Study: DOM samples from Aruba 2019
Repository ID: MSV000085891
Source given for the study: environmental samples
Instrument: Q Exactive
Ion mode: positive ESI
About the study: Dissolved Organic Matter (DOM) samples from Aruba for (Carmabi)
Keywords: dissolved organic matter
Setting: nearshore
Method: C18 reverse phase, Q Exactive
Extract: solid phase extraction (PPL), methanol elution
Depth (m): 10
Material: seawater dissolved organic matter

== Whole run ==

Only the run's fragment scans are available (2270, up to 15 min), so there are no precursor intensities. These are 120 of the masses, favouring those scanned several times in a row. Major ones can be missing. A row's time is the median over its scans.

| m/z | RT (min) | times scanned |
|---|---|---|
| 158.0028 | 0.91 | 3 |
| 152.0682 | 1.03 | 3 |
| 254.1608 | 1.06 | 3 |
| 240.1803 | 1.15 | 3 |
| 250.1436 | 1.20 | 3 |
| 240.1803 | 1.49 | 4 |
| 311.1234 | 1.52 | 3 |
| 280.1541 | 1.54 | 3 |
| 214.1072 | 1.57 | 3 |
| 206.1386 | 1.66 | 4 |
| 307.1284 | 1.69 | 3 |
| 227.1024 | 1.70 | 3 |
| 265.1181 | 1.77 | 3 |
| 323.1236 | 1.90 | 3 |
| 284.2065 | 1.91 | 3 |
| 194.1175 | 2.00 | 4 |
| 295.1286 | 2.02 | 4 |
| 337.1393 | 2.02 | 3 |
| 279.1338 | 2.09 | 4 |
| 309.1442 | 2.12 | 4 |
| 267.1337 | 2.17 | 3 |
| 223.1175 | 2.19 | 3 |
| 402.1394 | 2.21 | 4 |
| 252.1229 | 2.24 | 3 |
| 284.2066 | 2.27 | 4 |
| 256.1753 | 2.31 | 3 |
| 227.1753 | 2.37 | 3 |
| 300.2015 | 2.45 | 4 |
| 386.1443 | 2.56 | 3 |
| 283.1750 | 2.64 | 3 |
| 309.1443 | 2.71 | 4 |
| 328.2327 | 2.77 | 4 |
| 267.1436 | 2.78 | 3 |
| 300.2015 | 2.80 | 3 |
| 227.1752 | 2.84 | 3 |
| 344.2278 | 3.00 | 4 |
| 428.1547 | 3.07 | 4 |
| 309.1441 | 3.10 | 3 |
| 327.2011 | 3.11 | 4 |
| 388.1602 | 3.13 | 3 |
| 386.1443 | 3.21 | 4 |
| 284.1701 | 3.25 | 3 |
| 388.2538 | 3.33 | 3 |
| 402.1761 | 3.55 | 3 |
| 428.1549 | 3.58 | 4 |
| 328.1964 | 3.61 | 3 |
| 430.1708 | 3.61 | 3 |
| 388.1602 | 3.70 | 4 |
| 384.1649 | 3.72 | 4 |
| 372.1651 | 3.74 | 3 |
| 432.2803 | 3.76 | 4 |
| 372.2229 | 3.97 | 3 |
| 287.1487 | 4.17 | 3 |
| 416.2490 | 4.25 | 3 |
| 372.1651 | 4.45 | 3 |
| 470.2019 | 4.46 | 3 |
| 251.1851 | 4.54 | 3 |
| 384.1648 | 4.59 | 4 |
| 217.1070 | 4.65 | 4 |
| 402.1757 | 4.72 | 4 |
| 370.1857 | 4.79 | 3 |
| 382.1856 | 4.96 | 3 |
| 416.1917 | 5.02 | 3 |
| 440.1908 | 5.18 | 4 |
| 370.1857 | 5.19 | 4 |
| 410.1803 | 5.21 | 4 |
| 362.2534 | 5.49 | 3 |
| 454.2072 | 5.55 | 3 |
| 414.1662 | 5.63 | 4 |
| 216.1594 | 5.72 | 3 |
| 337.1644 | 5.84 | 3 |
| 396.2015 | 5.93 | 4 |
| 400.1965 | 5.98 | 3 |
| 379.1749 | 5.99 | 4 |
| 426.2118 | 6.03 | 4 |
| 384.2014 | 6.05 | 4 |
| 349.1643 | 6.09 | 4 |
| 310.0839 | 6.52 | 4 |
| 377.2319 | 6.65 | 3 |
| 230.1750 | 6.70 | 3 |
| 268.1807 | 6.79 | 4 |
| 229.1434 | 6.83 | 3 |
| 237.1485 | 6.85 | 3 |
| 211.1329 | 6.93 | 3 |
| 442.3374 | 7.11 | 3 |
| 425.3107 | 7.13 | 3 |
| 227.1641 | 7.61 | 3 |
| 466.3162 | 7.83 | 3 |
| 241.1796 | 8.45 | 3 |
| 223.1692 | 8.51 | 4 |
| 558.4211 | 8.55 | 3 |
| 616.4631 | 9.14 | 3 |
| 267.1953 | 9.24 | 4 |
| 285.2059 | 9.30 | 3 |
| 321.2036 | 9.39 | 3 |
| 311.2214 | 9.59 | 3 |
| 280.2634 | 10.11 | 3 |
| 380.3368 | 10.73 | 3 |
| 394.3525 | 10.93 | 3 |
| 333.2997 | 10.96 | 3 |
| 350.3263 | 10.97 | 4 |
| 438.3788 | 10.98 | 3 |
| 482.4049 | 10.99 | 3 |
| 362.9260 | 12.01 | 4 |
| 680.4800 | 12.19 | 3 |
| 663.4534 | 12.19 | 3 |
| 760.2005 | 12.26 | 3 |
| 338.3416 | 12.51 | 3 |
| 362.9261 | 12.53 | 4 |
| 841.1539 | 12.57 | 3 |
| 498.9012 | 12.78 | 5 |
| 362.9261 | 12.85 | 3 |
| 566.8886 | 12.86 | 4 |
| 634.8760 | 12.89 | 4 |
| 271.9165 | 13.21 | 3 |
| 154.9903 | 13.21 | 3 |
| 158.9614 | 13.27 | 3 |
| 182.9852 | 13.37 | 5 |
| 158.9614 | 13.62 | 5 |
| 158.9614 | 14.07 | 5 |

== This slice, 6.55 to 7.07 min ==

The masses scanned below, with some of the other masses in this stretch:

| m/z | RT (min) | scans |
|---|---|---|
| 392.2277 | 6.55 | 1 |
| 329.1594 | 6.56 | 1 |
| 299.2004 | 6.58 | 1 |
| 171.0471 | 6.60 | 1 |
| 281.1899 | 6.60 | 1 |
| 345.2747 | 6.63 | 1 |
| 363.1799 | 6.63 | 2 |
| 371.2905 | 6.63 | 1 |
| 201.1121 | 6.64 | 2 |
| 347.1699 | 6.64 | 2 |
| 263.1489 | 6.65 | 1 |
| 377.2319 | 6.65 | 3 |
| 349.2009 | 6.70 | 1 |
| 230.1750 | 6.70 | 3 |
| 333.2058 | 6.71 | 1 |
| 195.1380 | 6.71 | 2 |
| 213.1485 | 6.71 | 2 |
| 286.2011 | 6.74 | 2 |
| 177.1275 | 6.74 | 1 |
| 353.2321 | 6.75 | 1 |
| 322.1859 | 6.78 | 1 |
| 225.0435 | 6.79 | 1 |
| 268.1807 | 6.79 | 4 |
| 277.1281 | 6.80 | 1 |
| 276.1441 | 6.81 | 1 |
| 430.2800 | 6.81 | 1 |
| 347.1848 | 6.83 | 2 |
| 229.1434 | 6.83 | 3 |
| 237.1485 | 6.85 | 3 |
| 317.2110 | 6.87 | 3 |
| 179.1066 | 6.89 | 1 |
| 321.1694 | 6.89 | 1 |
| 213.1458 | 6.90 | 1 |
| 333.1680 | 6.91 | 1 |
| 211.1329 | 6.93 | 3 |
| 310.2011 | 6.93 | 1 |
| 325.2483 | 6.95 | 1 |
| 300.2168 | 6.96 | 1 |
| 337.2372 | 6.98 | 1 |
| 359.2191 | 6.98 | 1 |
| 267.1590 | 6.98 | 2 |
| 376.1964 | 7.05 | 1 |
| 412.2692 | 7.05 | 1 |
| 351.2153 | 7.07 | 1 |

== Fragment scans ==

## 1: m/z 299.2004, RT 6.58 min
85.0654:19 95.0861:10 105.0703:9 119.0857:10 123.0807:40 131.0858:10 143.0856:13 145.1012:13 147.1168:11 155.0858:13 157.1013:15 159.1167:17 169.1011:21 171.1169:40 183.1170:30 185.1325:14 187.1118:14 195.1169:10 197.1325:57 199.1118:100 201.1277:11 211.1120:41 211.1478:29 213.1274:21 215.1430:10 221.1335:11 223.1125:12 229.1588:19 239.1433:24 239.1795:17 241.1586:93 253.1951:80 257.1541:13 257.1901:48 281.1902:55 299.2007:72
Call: Ion formula C20H27O2+; adduct and structure open. (p = 1.00).
Peak assignments: 85.0654 = C5H9O+ | 95.0861 = C7H11+ | 105.0703 = C8H9+ loss of C12H18O2 | 119.0857 = C9H11+ loss of C11H16O2 | 123.0807 = C8H11O+ loss of C12H16O | 131.0858 = C10H11+ loss of C10H16O2 | 143.0856 = C11H11+ loss of C9H16O2 | 145.1012 = C11H13+ loss of C9H14O2 | 147.1168 = C11H15+ loss of C9H12O2 | 155.0858 = C12H11+ loss of C8H16O2 | 157.1013 = C12H13+ loss of C8H14O2 | 159.1167 = C12H15+ loss of C8H12O2 | 169.1011 = C13H13+ loss of C7H14O2 | 171.1169 = C13H15+ loss of C7H12O2 | 183.1170 = C14H15+ loss of C6H12O2 | 185.1325 = C14H17+ loss of C6H10O2 | 187.1118 = C13H15O+ loss of C7H12O | 195.1169 = C15H15+ loss of C5H12O2 | 197.1325 = C15H17+ loss of C5H10O2 | 199.1118 = C14H15O+ loss of C6H12O | 201.1277 = C14H17O+ loss of C6H10O | 211.1120 = C15H15O+ loss of C5H12O | 211.1478 = C16H19+ loss of C4H8O2 | 213.1274 = C15H17O+ loss of C5H10O | 215.1430 = C15H19O+ loss of C5H8O | 221.1335 = C17H17+ | 229.1588 = C16H21O+ loss of C4H6O | 239.1433 = C17H19O+ loss of C3H8O | 239.1795 = C18H23+ loss of C2H4O2 | 241.1586 = C17H21O+ loss of C3H6O | 253.1951 = C19H25+ loss of CH2O2 | 257.1541 = C17H21O2+ loss of C3H6 | 257.1901 = C18H25O+ loss of C2H2O | 281.1902 = C20H25O+ loss of H2O | 299.2007 = C20H27O2+ precursor

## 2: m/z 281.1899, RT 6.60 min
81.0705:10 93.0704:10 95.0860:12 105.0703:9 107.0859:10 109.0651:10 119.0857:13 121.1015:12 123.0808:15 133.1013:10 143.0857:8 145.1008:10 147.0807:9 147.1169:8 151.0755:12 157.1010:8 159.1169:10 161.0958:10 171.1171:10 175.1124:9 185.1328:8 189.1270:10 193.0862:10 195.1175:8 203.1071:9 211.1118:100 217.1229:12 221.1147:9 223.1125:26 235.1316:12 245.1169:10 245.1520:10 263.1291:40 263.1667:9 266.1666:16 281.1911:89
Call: Ion formula C20H25O+; adduct and structure open. (p = 1.00).
Peak assignments: 81.0705 = C6H9+ | 93.0704 = C7H9+ loss of C13H16O | 95.0860 = C7H11+ loss of C13H14O | 105.0703 = C8H9+ loss of C12H16O | 107.0859 = C8H11+ loss of C12H14O | 109.0651 = C7H9O+ loss of C13H16 | 119.0857 = C9H11+ loss of C11H14O | 121.1015 = C9H13+ loss of C11H12O | 123.0808 = C8H11O+ loss of C12H14 | 133.1013 = C10H13+ loss of C10H12O | 143.0857 = C11H11+ loss of C9H14O | 145.1008 = C11H13+ loss of C9H12O | 147.0807 = C10H11O+ loss of C10H14 | 147.1169 = C11H15+ loss of C9H10O | 157.1010 = C12H13+ loss of C8H12O | 159.1169 = C12H15+ loss of C8H10O | 161.0958 = C11H13O+ loss of C9H12 | 171.1171 = C13H15+ loss of C7H10O | 175.1124 = C12H15O+ loss of C8H10 | 185.1328 = C14H17+ loss of C6H8O | 189.1270 = C13H17O+ loss of C7H8 | 195.1175 = C15H15+ loss of C5H10O | 211.1118 = C15H15O+ loss of C5H10 | 223.1125 = C16H15O+ loss of C4H10 | 266.1666 = C19H22O+• | 281.1911 = C20H25O+ precursor

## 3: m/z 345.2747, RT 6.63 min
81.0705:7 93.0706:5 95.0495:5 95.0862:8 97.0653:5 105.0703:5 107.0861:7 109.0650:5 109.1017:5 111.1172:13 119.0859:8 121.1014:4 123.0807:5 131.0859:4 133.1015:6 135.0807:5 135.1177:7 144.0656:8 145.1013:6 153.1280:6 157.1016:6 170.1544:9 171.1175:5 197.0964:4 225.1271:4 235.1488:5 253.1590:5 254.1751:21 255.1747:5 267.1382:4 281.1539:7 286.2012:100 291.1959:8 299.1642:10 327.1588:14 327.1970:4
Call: C18H37N2O4+; most likely C18H36N2O4 as [M+H]+. No structure assigned. (p = 0.79).
Peak assignments: 81.0705 = C6H9+ | 93.0706 = C7H9+ | 95.0495 = C6H7O+ | 95.0862 = C7H11+ | 97.0653 = C6H9O+ | 105.0703 = C8H9+ | 107.0861 = C8H11+ | 109.0650 = C7H9O+ | 109.1017 = C8H13+ | 111.1172 = C8H15+ | 119.0859 = C9H11+ | 121.1014 = C9H13+ | 123.0807 = C8H11O+ | 131.0859 = C10H11+ | 133.1015 = C10H13+ | 135.0807 = C9H11O+ | 135.1177 = C10H15+ | 144.0656 = C6H10NO3+ | 145.1013 = C11H13+ | 153.1280 = C10H17O+ loss of C8H20N2O3 | 157.1016 = C12H13+ | 170.1544 = C10H20NO+ loss of C8H17NO3 | 171.1175 = C13H15+ | 286.2012 = C15H28NO4+ loss of C3H9N

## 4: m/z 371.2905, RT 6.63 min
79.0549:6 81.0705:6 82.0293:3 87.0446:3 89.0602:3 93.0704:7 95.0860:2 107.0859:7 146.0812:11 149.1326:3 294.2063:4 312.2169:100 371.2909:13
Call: Best ion formula, uncertain: C20H39N2O4+. (p = 0.69).
Peak assignments: 79.0549 = C6H7+ | 81.0705 = C6H9+ | 93.0704 = C7H9+ | 107.0859 = C8H11+ | 146.0812 = C6H12NO3+ | 294.2063 = C17H28NO3+ | 312.2169 = C17H30NO4+ loss of C3H9N | 371.2909 = C20H39N2O4+ precursor

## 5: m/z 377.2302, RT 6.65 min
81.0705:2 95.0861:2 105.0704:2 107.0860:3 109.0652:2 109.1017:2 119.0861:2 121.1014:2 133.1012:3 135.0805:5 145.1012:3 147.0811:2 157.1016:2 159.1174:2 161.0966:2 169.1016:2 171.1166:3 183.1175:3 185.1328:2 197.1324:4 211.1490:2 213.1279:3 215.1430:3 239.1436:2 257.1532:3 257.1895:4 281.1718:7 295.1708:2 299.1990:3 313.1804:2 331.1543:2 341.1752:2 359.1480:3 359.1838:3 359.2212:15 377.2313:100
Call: Losses from the precursor: H2O to 359.2212. Small ions: 171.1166 C13H15+, 169.1016 C13H13+, 159.1174 C12H15+, 157.1016 C12H13+, 145.1012 C11H13+, 135.0805 C9H11O+, 133.1012 C10H13+, 121.1014 C9H13+, 119.0861 C9H11+, 109.1017 C8H13+, 109.0652 C7H9O+, 107.0860 C8H11+, 105.0704 C8H9+, 95.0861 C7H11+, 81.0705 C6H9+.

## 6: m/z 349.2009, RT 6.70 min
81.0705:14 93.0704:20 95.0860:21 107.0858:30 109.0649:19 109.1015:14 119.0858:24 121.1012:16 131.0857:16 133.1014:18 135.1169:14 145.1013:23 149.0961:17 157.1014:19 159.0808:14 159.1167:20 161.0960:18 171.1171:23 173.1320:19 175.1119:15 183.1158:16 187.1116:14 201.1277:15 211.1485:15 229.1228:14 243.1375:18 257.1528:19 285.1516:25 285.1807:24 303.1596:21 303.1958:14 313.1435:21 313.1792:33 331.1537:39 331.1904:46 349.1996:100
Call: C20H29O5+; most likely C20H28O5 as [M+H]+. No structure assigned. (p = 0.87).
Peak assignments: 81.0705 = C6H9+ | 93.0704 = C7H9+ | 95.0860 = C7H11+ | 107.0858 = C8H11+ | 109.0649 = C7H9O+ | 109.1015 = C8H13+ | 119.0858 = C9H11+ | 121.1012 = C9H13+ | 131.0857 = C10H11+ | 133.1014 = C10H13+ | 135.1169 = C10H15+ | 145.1013 = C11H13+ | 149.0961 = C10H13O+ | 157.1014 = C12H13+ loss of C8H16O5 | 159.0808 = C11H11O+ loss of C9H18O4 | 159.1167 = C12H15+ loss of C8H14O5 | 161.0960 = C11H13O+ loss of C9H16O4 | 171.1171 = C13H15+ loss of C7H14O5 | 173.1320 = C13H17+ loss of C7H12O5 | 175.1119 = C12H15O+ loss of C8H14O4 | 187.1116 = C13H15O+ loss of C7H14O4 | 201.1277 = C14H17O+ loss of C6H12O4 | 211.1485 = C16H19+ loss of C4H10O5 | 229.1228 = C15H17O2+ loss of C5H12O3 | 243.1375 = C16H19O2+ loss of C4H10O3 | 303.1596 = C18H23O4+ loss of C2H6O | 303.1958 = C19H27O3+ loss of CH2O2 | 331.1904 = C20H27O4+ loss of H2O | 349.1996 = C20H29O5+ precursor

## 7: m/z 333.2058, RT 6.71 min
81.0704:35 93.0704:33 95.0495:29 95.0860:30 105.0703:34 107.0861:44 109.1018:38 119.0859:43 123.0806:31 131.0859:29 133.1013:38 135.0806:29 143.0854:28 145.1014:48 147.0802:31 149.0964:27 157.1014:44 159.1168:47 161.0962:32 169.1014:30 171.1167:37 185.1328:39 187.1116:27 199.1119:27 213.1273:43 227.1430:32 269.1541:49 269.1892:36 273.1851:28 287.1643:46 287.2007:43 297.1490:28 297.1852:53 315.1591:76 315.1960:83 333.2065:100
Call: Ion formula C20H29O4+; adduct and structure open. (p = 0.99).
Peak assignments: 81.0704 = C6H9+ | 93.0704 = C7H9+ | 95.0495 = C6H7O+ | 95.0860 = C7H11+ | 105.0703 = C8H9+ | 107.0861 = C8H11+ | 109.1018 = C8H13+ | 119.0859 = C9H11+ | 123.0806 = C8H11O+ | 131.0859 = C10H11+ | 133.1013 = C10H13+ | 135.0806 = C9H11O+ loss of C11H18O3 | 143.0854 = C11H11+ loss of C9H18O4 | 145.1014 = C11H13+ loss of C9H16O4 | 147.0802 = C10H11O+ loss of C10H18O3 | 149.0964 = C10H13O+ loss of C10H16O3 | 157.1014 = C12H13+ loss of C8H16O4 | 159.1168 = C12H15+ loss of C8H14O4 | 161.0962 = C11H13O+ loss of C9H16O3 | 169.1014 = C13H13+ loss of C7H16O4 | 171.1167 = C13H15+ loss of C7H14O4 | 185.1328 = C14H17+ loss of C6H12O4 | 187.1116 = C13H15O+ loss of C7H14O3 | 199.1119 = C14H15O+ loss of C6H14O3 | 213.1273 = C15H17O+ loss of C5H12O3 | 227.1430 = C16H19O+ loss of C4H10O3 | 269.1541 = C18H21O2+ | 273.1851 = C18H25O2+ loss of C2H4O2 | 287.1643 = C18H23O3+ loss of C2H6O | 287.2007 = C19H27O2+ loss of CH2O2 | 297.1852 = C20H25O2+ loss of 2 H2O | 315.1960 = C20H27O3+ loss of H2O | 333.2065 = C20H29O4+ precursor

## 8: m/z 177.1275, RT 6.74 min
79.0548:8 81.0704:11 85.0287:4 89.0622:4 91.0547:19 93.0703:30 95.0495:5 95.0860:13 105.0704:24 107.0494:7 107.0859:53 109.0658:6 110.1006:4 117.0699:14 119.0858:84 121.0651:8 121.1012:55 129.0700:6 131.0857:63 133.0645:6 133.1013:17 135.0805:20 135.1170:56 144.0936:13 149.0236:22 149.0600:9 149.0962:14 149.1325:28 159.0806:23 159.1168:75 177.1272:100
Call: Ion formula C12H17O+; adduct and structure open. (p = 1.00).
Peak assignments: 79.0548 = C6H7+ loss of C6H10O | 81.0704 = C6H9+ loss of C6H8O | 91.0547 = C7H7+ loss of C5H10O | 93.0703 = C7H9+ loss of C5H8O | 95.0495 = C6H7O+ loss of C6H10 | 95.0860 = C7H11+ loss of C5H6O | 105.0704 = C8H9+ loss of C4H8O | 107.0494 = C7H7O+ loss of C5H10 | 107.0859 = C8H11+ loss of C4H6O | 109.0658 = C7H9O+ loss of C5H8 | 117.0699 = C9H9+ loss of C3H8O | 119.0858 = C9H11+ loss of C3H6O | 121.0651 = C8H9O+ loss of C4H8 | 121.1012 = C9H13+ loss of C3H4O | 129.0700 = C10H9+ | 131.0857 = C10H11+ loss of C2H6O | 133.0645 = C9H9O+ loss of C3H8 | 133.1013 = C10H13+ loss of C2H4O | 135.0805 = C9H11O+ loss of C3H6 | 135.1170 = C10H15+ loss of C2H2O | 144.0936 = C11H12+• | 149.0962 = C10H13O+ loss of C2H4 | 149.1325 = C11H17+ loss of CO | 159.1168 = C12H15+ loss of H2O | 177.1272 = C12H17O+ precursor

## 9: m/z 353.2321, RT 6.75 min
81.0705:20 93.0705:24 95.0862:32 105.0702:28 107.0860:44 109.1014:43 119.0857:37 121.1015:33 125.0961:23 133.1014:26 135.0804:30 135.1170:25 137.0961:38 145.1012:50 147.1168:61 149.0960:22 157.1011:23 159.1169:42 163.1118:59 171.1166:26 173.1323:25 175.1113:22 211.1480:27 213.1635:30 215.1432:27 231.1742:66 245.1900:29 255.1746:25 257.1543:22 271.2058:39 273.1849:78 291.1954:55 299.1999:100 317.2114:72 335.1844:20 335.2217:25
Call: C20H33O5+; most likely C20H32O5 as [M+H]+. No structure assigned. (p = 0.82).
Peak assignments: 81.0705 = C6H9+ | 93.0705 = C7H9+ | 95.0862 = C7H11+ | 105.0702 = C8H9+ | 107.0860 = C8H11+ | 109.1014 = C8H13+ | 119.0857 = C9H11+ | 121.1015 = C9H13+ | 125.0961 = C8H13O+ | 133.1014 = C10H13+ | 135.0804 = C9H11O+ | 135.1170 = C10H15+ | 137.0961 = C9H13O+ | 145.1012 = C11H13+ | 147.1168 = C11H15+ | 149.0960 = C10H13O+ | 157.1011 = C12H13+ | 159.1169 = C12H15+ loss of C8H18O5 | 163.1118 = C11H15O+ loss of C9H18O4 | 171.1166 = C13H15+ | 173.1323 = C13H17+ loss of C7H16O5 | 175.1113 = C12H15O+ loss of C8H18O4 | 231.1742 = C16H23O+ loss of C4H10O4 | 245.1900 = C17H25O+ loss of C3H8O4 | 255.1746 = C18H23O+ | 257.1543 = C17H21O2+ | 271.2058 = C19H27O+ | 273.1849 = C18H25O2+ | 291.1954 = C18H27O3+ loss of C2H6O2 | 317.2114 = C20H29O3+ loss of 2 H2O | 335.2217 = C20H31O4+ loss of H2O

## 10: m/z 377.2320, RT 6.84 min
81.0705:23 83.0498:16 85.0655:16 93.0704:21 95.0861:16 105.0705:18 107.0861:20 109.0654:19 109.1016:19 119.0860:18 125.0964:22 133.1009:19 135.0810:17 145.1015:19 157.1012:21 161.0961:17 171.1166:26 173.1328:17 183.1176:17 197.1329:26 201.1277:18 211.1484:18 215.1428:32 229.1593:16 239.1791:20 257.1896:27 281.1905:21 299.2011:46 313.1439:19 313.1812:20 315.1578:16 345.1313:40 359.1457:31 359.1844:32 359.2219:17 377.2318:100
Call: C22H33O5+; most likely C22H32O5 as [M+H]+. No structure assigned. (p = 0.87).
Peak assignments: 81.0705 = C6H9+ | 83.0498 = C5H7O+ | 85.0655 = C5H9O+ | 93.0704 = C7H9+ | 95.0861 = C7H11+ | 105.0705 = C8H9+ | 107.0861 = C8H11+ | 109.0654 = C7H9O+ | 109.1016 = C8H13+ | 119.0860 = C9H11+ | 125.0964 = C8H13O+ | 133.1009 = C10H13+ | 135.0810 = C9H11O+ | 145.1015 = C11H13+ | 157.1012 = C12H13+ | 161.0961 = C11H13O+ | 171.1166 = C13H15+ | 173.1328 = C13H17+ | 183.1176 = C14H15+ loss of C8H18O5 | 197.1329 = C15H17+ loss of C7H16O5 | 201.1277 = C14H17O+ loss of C8H16O4 | 211.1484 = C16H19+ loss of C6H14O5 | 215.1428 = C15H19O+ loss of C7H14O4 | 229.1593 = C16H21O+ loss of C6H12O4 | 239.1791 = C18H23+ loss of C4H10O5 | 257.1896 = C18H25O+ loss of C4H8O4 | 281.1905 = C20H25O+ | 299.2011 = C20H27O2+ loss of C2H6O3 | 313.1812 = C20H25O3+ | 359.2219 = C22H31O4+ loss of H2O | 377.2318 = C22H33O5+ precursor

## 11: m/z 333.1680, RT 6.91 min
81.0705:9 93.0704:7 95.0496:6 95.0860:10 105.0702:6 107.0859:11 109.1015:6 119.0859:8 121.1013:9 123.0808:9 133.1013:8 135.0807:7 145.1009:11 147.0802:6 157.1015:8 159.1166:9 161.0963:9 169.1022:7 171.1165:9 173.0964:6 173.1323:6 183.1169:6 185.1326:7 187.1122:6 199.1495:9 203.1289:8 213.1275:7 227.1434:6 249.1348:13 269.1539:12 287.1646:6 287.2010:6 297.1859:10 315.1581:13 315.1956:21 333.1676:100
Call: Losses from the precursor: H2O to 315.1581, C6H10O5 to 171.1165. Small ions: 173.1323 C13H17+, 157.1015 C12H13+, 147.0802 C10H11O+, 135.0807 C9H11O+, 133.1013 C10H13+, 123.0808 C8H11O+, 121.1013 C9H13+, 119.0859 C9H11+, 109.1015 C8H13+, 107.0859 C8H11+, 105.0702 C8H9+, 95.0860 C7H11+, 95.0496 C6H7O+, 93.0704 C7H9+, 81.0705 C6H9+.

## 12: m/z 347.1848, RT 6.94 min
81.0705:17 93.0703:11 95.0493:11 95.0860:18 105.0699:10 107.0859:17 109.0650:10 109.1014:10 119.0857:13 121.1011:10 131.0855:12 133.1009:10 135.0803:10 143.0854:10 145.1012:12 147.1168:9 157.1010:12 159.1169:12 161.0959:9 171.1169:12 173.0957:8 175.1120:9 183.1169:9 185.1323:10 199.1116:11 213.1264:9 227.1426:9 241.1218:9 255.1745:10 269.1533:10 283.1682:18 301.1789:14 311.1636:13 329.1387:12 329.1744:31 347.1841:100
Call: C20H27O5+; most likely C20H26O5 as [M+H]+. No structure assigned. (p = 0.72).
Peak assignments: 81.0705 = C6H9+ | 93.0703 = C7H9+ | 95.0493 = C6H7O+ | 95.0860 = C7H11+ | 105.0699 = C8H9+ | 107.0859 = C8H11+ | 109.0650 = C7H9O+ | 109.1014 = C8H13+ | 119.0857 = C9H11+ | 121.1011 = C9H13+ | 131.0855 = C10H11+ | 133.1009 = C10H13+ | 135.0803 = C9H11O+ | 143.0854 = C11H11+ | 145.1012 = C11H13+ | 147.1168 = C11H15+ | 157.1010 = C12H13+ loss of C8H14O5 | 159.1169 = C12H15+ loss of C8H12O5 | 161.0959 = C11H13O+ loss of C9H14O4 | 171.1169 = C13H15+ loss of C7H12O5 | 173.0957 = C12H13O+ loss of C8H14O4 | 175.1120 = C12H15O+ loss of C8H12O4 | 183.1169 = C14H15+ loss of C6H12O5 | 185.1323 = C14H17+ loss of C6H10O5 | 199.1116 = C14H15O+ loss of C6H12O4 | 227.1426 = C16H19O+ loss of C4H8O4 | 241.1218 = C16H17O2+ loss of C4H10O3 | 255.1745 = C18H23O+ loss of C2H4O4 | 269.1533 = C18H21O2+ loss of C2H6O3 | 329.1744 = C20H25O4+ loss of H2O | 347.1841 = C20H27O5+ precursor

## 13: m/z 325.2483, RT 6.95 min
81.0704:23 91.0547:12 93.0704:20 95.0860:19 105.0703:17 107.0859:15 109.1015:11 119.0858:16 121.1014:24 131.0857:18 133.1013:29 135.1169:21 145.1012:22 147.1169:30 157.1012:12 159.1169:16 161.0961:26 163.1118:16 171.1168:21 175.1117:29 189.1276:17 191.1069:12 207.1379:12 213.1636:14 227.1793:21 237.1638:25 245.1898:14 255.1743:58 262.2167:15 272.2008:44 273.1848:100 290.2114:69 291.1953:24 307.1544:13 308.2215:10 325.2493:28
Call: C18H33N2O3+; most likely C18H32N2O3 as [M+H]+. No structure assigned. A better scan would help confirm this. (p = 0.82).
Peak assignments: 81.0704 = C6H9+ | 91.0547 = C7H7+ | 93.0704 = C7H9+ | 95.0860 = C7H11+ | 105.0703 = C8H9+ | 107.0859 = C8H11+ | 109.1015 = C8H13+ | 119.0858 = C9H11+ | 121.1014 = C9H13+ | 131.0857 = C10H11+ | 133.1013 = C10H13+ loss of C8H20N2O3 | 135.1169 = C10H15+ loss of C8H18N2O3 | 145.1012 = C11H13+ | 147.1169 = C11H15+ loss of C7H18N2O3 | 157.1012 = C12H13+ | 159.1169 = C12H15+ | 161.0961 = C11H13O+ | 163.1118 = C11H15O+ loss of C7H18N2O2 | 171.1168 = C13H15+ | 175.1117 = C12H15O+ | 207.1379 = C13H19O2+ loss of C5H14N2O | 213.1636 = C16H21+ | 227.1793 = C17H23+ | 245.1898 = C17H25O+ | 262.2167 = C17H28NO+ loss of CH5NO2 | 272.2008 = C18H26NO+ loss of 2 H2O + NH3 | 290.2114 = C18H28NO2+ loss of H2O + NH3 | 325.2493 = C18H33N2O3+ precursor

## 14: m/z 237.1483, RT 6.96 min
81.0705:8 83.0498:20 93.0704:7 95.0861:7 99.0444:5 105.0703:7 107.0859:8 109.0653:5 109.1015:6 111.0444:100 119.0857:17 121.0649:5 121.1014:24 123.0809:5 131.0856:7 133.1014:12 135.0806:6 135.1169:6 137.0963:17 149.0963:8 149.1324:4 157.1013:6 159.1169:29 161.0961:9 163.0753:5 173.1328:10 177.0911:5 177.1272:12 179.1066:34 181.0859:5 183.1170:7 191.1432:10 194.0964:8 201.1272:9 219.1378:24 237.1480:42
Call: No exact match. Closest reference: 7-methylidene-10-oxo-4-propan-2-ylundec-5-enoic acid, C=C(C=CC(CCC(=O)O)C(C)C)CCC(C)=O ([M+H]+ 253.1798), shifted by -16.0313 (-CH4). That gives C14H20O3 ([M+H]+). The scaffold is a hypothesis.
Peak assignments: 81.0705 = C6H9+ loss of C8H12O3 | 93.0704 = C7H9+ loss of C7H12O3 | 95.0861 = C7H11+ loss of C7H10O3 | 99.0444 = C5H7O2+ loss of C9H14O | 105.0703 = C8H9+ loss of C6H12O3 | 107.0859 = C8H11+ loss of C6H10O3 | 109.0653 = C7H9O+ loss of C7H12O2 | 109.1015 = C8H13+ loss of C6H8O3 | 111.0444 = C6H7O2+ loss of C8H14O | 119.0857 = C9H11+ loss of C5H10O3 | 121.0649 = C8H9O+ loss of C6H12O2 | 121.1014 = C9H13+ loss of C5H8O3 | 123.0809 = C8H11O+ loss of C6H10O2 | 131.0856 = C10H11+ loss of C4H10O3 | 133.1014 = C10H13+ loss of C4H8O3 | 135.1169 = C10H15+ loss of C4H6O3 | 137.0963 = C9H13O+ loss of C5H8O2 | 149.1324 = C11H17+ loss of C3H4O3 | 157.1013 = C12H13+ | 159.1169 = C12H15+ loss of C2H6O3 | 161.0961 = C11H13O+ loss of C3H8O2 | 163.0753 = C10H11O2+ loss of C4H10O | 173.1328 = C13H17+ loss of CH2O2 + H2O | 177.1272 = C12H17O+ loss of C2H4O2 | 179.1066 = C11H15O2+ loss of C3H6O | 183.1170 = C14H15+ loss of 3 H2O | 201.1272 = C14H17O+ loss of 2 H2O | 219.1378 = C14H19O2+ loss of H2O | 237.1480 = C14H21O3+ precursor

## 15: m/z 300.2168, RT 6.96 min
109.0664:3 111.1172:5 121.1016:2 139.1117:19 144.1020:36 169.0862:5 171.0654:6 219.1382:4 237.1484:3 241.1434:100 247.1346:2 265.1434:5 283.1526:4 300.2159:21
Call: Ion formula C16H30NO4+; adduct and structure open. (p = 1.00). Class: Fatty Acyls.
Peak assignments: 111.1172 = C8H15+ loss of C8H15NO4 | 139.1117 = C9H15O+ loss of C7H15NO3 | 144.1020 = C7H14NO2+ loss of C9H16O2 | 169.0862 = C9H13O3+ loss of C7H17NO | 171.0654 = C8H11O4+ loss of C8H19N | 241.1434 = C13H21O4+ loss of C3H9N | 300.2159 = C16H30NO4+ precursor

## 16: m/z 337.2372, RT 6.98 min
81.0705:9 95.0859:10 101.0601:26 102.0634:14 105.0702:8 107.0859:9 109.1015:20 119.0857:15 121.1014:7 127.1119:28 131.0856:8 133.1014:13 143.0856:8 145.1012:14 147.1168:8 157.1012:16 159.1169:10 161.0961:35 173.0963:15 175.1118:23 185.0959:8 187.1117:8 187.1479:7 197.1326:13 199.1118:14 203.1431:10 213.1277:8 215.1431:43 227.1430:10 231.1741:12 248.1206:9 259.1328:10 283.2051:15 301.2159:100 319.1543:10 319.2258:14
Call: Ion formula C20H33O4+; adduct and structure open. (p = 1.00).
Peak assignments: 81.0705 = C6H9+ | 95.0859 = C7H11+ | 101.0601 = C5H9O2+ | 105.0702 = C8H9+ | 107.0859 = C8H11+ | 109.1015 = C8H13+ | 119.0857 = C9H11+ | 121.1014 = C9H13+ | 127.1119 = C8H15O+ | 131.0856 = C10H11+ | 133.1014 = C10H13+ | 143.0856 = C11H11+ | 145.1012 = C11H13+ loss of C9H20O4 | 147.1168 = C11H15+ loss of C9H18O4 | 157.1012 = C12H13+ | 159.1169 = C12H15+ loss of C8H18O4 | 161.0961 = C11H13O+ loss of C9H20O3 | 173.0963 = C12H13O+ | 175.1118 = C12H15O+ loss of C8H18O3 | 185.0959 = C13H13O+ | 187.1479 = C14H19+ loss of C6H14O4 | 203.1431 = C14H19O+ loss of C6H14O3 | 231.1741 = C16H23O+ loss of C4H10O3 | 301.2159 = C20H29O2+ loss of 2 H2O

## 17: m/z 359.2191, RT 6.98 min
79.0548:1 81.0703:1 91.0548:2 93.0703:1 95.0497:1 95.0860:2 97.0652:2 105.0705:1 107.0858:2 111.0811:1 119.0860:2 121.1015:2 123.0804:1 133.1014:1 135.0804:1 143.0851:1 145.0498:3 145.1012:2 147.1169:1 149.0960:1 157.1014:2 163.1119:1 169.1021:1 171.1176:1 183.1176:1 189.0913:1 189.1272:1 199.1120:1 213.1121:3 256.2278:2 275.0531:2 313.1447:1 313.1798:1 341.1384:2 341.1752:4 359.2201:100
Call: Best ion formula, uncertain: C20H32NaO4+. (p = 0.69).
Peak assignments: 79.0548 = C6H7+ | 81.0703 = C6H9+ | 91.0548 = C7H7+ | 93.0703 = C7H9+ | 95.0497 = C6H7O+ | 95.0860 = C7H11+ | 97.0652 = C6H9O+ | 105.0705 = C8H9+ | 107.0858 = C8H11+ | 111.0811 = C7H11O+ | 119.0860 = C9H11+ | 121.1015 = C9H13+ | 123.0804 = C8H11O+ | 133.1014 = C10H13+ | 135.0804 = C9H11O+ | 143.0851 = C11H11+ | 145.0498 = C6H9O4+ | 145.1012 = C11H13+ | 147.1169 = C11H15+ | 149.0960 = C10H13O+ | 157.1014 = C12H13+ | 163.1119 = C11H15O+ loss of C9H17NaO3 | 169.1021 = C13H13+ | 171.1176 = C13H15+ | 183.1176 = C14H15+ | 189.0913 = C12H13O2+ | 189.1272 = C13H17O+ loss of C7H15NaO3 | 213.1121 = C11H17O4+ loss of C9H15Na | 359.2201 = C20H32NaO4+ precursor

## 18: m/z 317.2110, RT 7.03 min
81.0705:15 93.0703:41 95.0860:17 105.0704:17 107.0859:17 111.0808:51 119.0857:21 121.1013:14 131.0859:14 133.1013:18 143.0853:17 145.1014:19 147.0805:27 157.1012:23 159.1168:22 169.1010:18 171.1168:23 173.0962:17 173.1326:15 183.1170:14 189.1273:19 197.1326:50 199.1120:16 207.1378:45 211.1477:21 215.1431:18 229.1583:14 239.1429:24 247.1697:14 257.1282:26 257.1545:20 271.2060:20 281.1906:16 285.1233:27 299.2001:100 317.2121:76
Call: Ion formula C20H29O3+; adduct and structure open. (p = 1.00).
Peak assignments: 81.0705 = C6H9+ | 93.0703 = C7H9+ | 95.0860 = C7H11+ | 105.0704 = C8H9+ | 107.0859 = C8H11+ | 111.0808 = C7H11O+ | 119.0857 = C9H11+ loss of C11H18O3 | 121.1013 = C9H13+ loss of C11H16O3 | 131.0859 = C10H11+ loss of C10H18O3 | 133.1013 = C10H13+ loss of C10H16O3 | 143.0853 = C11H11+ loss of C9H18O3 | 145.1014 = C11H13+ loss of C9H16O3 | 147.0805 = C10H11O+ loss of C10H18O2 | 157.1012 = C12H13+ loss of C8H16O3 | 159.1168 = C12H15+ loss of C8H14O3 | 169.1010 = C13H13+ loss of C7H16O3 | 171.1168 = C13H15+ loss of C7H14O3 | 173.0962 = C12H13O+ loss of C8H16O2 | 173.1326 = C13H17+ loss of C7H12O3 | 183.1170 = C14H15+ loss of C6H14O3 | 189.1273 = C13H17O+ loss of C7H12O2 | 197.1326 = C15H17+ loss of C5H12O3 | 199.1120 = C14H15O+ loss of C6H14O2 | 207.1378 = C13H19O2+ loss of C7H10O | 211.1477 = C16H19+ loss of C4H10O3 | 215.1431 = C15H19O+ loss of C5H10O2 | 229.1583 = C16H21O+ loss of C4H8O2 | 239.1429 = C17H19O+ | 247.1697 = C16H23O2+ loss of C4H6O | 257.1545 = C17H21O2+ loss of C3H8O | 271.2060 = C19H27O+ loss of CH2O2 | 281.1906 = C20H25O+ loss of 2 H2O | 317.2121 = C20H29O3+ precursor

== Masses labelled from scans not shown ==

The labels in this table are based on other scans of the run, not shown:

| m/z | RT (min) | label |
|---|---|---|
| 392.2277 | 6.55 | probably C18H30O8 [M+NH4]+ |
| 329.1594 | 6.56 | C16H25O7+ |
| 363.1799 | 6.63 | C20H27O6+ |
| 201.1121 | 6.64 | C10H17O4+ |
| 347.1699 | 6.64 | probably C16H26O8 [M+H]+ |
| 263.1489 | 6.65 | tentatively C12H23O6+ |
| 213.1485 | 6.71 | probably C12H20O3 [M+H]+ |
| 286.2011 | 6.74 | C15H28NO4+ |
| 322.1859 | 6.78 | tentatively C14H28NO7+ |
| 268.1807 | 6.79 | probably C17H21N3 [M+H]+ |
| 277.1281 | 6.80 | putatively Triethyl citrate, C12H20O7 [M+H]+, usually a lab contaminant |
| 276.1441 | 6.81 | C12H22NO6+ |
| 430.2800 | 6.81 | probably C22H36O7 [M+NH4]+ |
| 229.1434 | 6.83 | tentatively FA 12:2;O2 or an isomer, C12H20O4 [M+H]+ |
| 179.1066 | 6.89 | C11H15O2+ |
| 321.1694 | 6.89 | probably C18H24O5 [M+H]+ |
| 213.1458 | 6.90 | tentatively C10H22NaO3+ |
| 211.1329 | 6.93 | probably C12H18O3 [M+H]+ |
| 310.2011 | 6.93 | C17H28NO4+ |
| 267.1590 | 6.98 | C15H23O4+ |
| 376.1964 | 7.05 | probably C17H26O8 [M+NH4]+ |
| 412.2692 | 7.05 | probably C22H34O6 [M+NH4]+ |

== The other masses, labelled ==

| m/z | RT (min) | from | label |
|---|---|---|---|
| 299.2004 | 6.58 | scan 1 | C20H27O2+ |
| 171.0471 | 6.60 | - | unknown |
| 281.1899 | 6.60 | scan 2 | C20H25O+ |
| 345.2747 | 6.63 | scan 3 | probably C18H36N2O4 [M+H]+ |
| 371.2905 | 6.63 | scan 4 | tentatively C20H39N2O4+ |
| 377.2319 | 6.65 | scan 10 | probably C22H32O5 [M+H]+ |
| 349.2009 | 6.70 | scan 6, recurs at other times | probably C20H28O5 [M+H]+ (perhaps background, or a peak's tail) |
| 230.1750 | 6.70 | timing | probably [M+NH4]+ of the molecule that gives 213.1485 (C12H20O3) |
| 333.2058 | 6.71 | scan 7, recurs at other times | C20H29O4+ (perhaps background, or a peak's tail) |
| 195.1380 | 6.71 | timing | probably [M+H-H2O]+ of the molecule that gives 213.1485 (C12H20O3) |
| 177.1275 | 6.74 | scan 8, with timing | probably [M+H-2H2O]+ of the molecule that gives 213.1485 (C12H20O3) |
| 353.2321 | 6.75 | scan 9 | probably C20H32O5 [M+H]+ |
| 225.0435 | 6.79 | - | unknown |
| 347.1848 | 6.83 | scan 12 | probably C20H26O5 [M+H]+ |
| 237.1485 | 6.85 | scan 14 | probably C14H20O3 [M+H]+ |
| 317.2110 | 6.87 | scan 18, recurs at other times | C20H29O3+ (perhaps background, or a peak's tail) |
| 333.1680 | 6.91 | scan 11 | unknown |
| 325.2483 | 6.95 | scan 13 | probably C18H32N2O3 [M+H]+ |
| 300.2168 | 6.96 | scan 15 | C16H30NO4+ |
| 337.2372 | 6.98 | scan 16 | C20H33O4+ |
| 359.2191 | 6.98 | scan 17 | tentatively C20H32NaO4+ |
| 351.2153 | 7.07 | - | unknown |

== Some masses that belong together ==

- At 6.71 min, 4 masses probably come from one molecule, C12H20O3: 213.1485 [M+H]+, 230.1750 [M+NH4]+, 195.1380 [M+H-H2O]+ and 177.1275 [M+H-2H2O]+.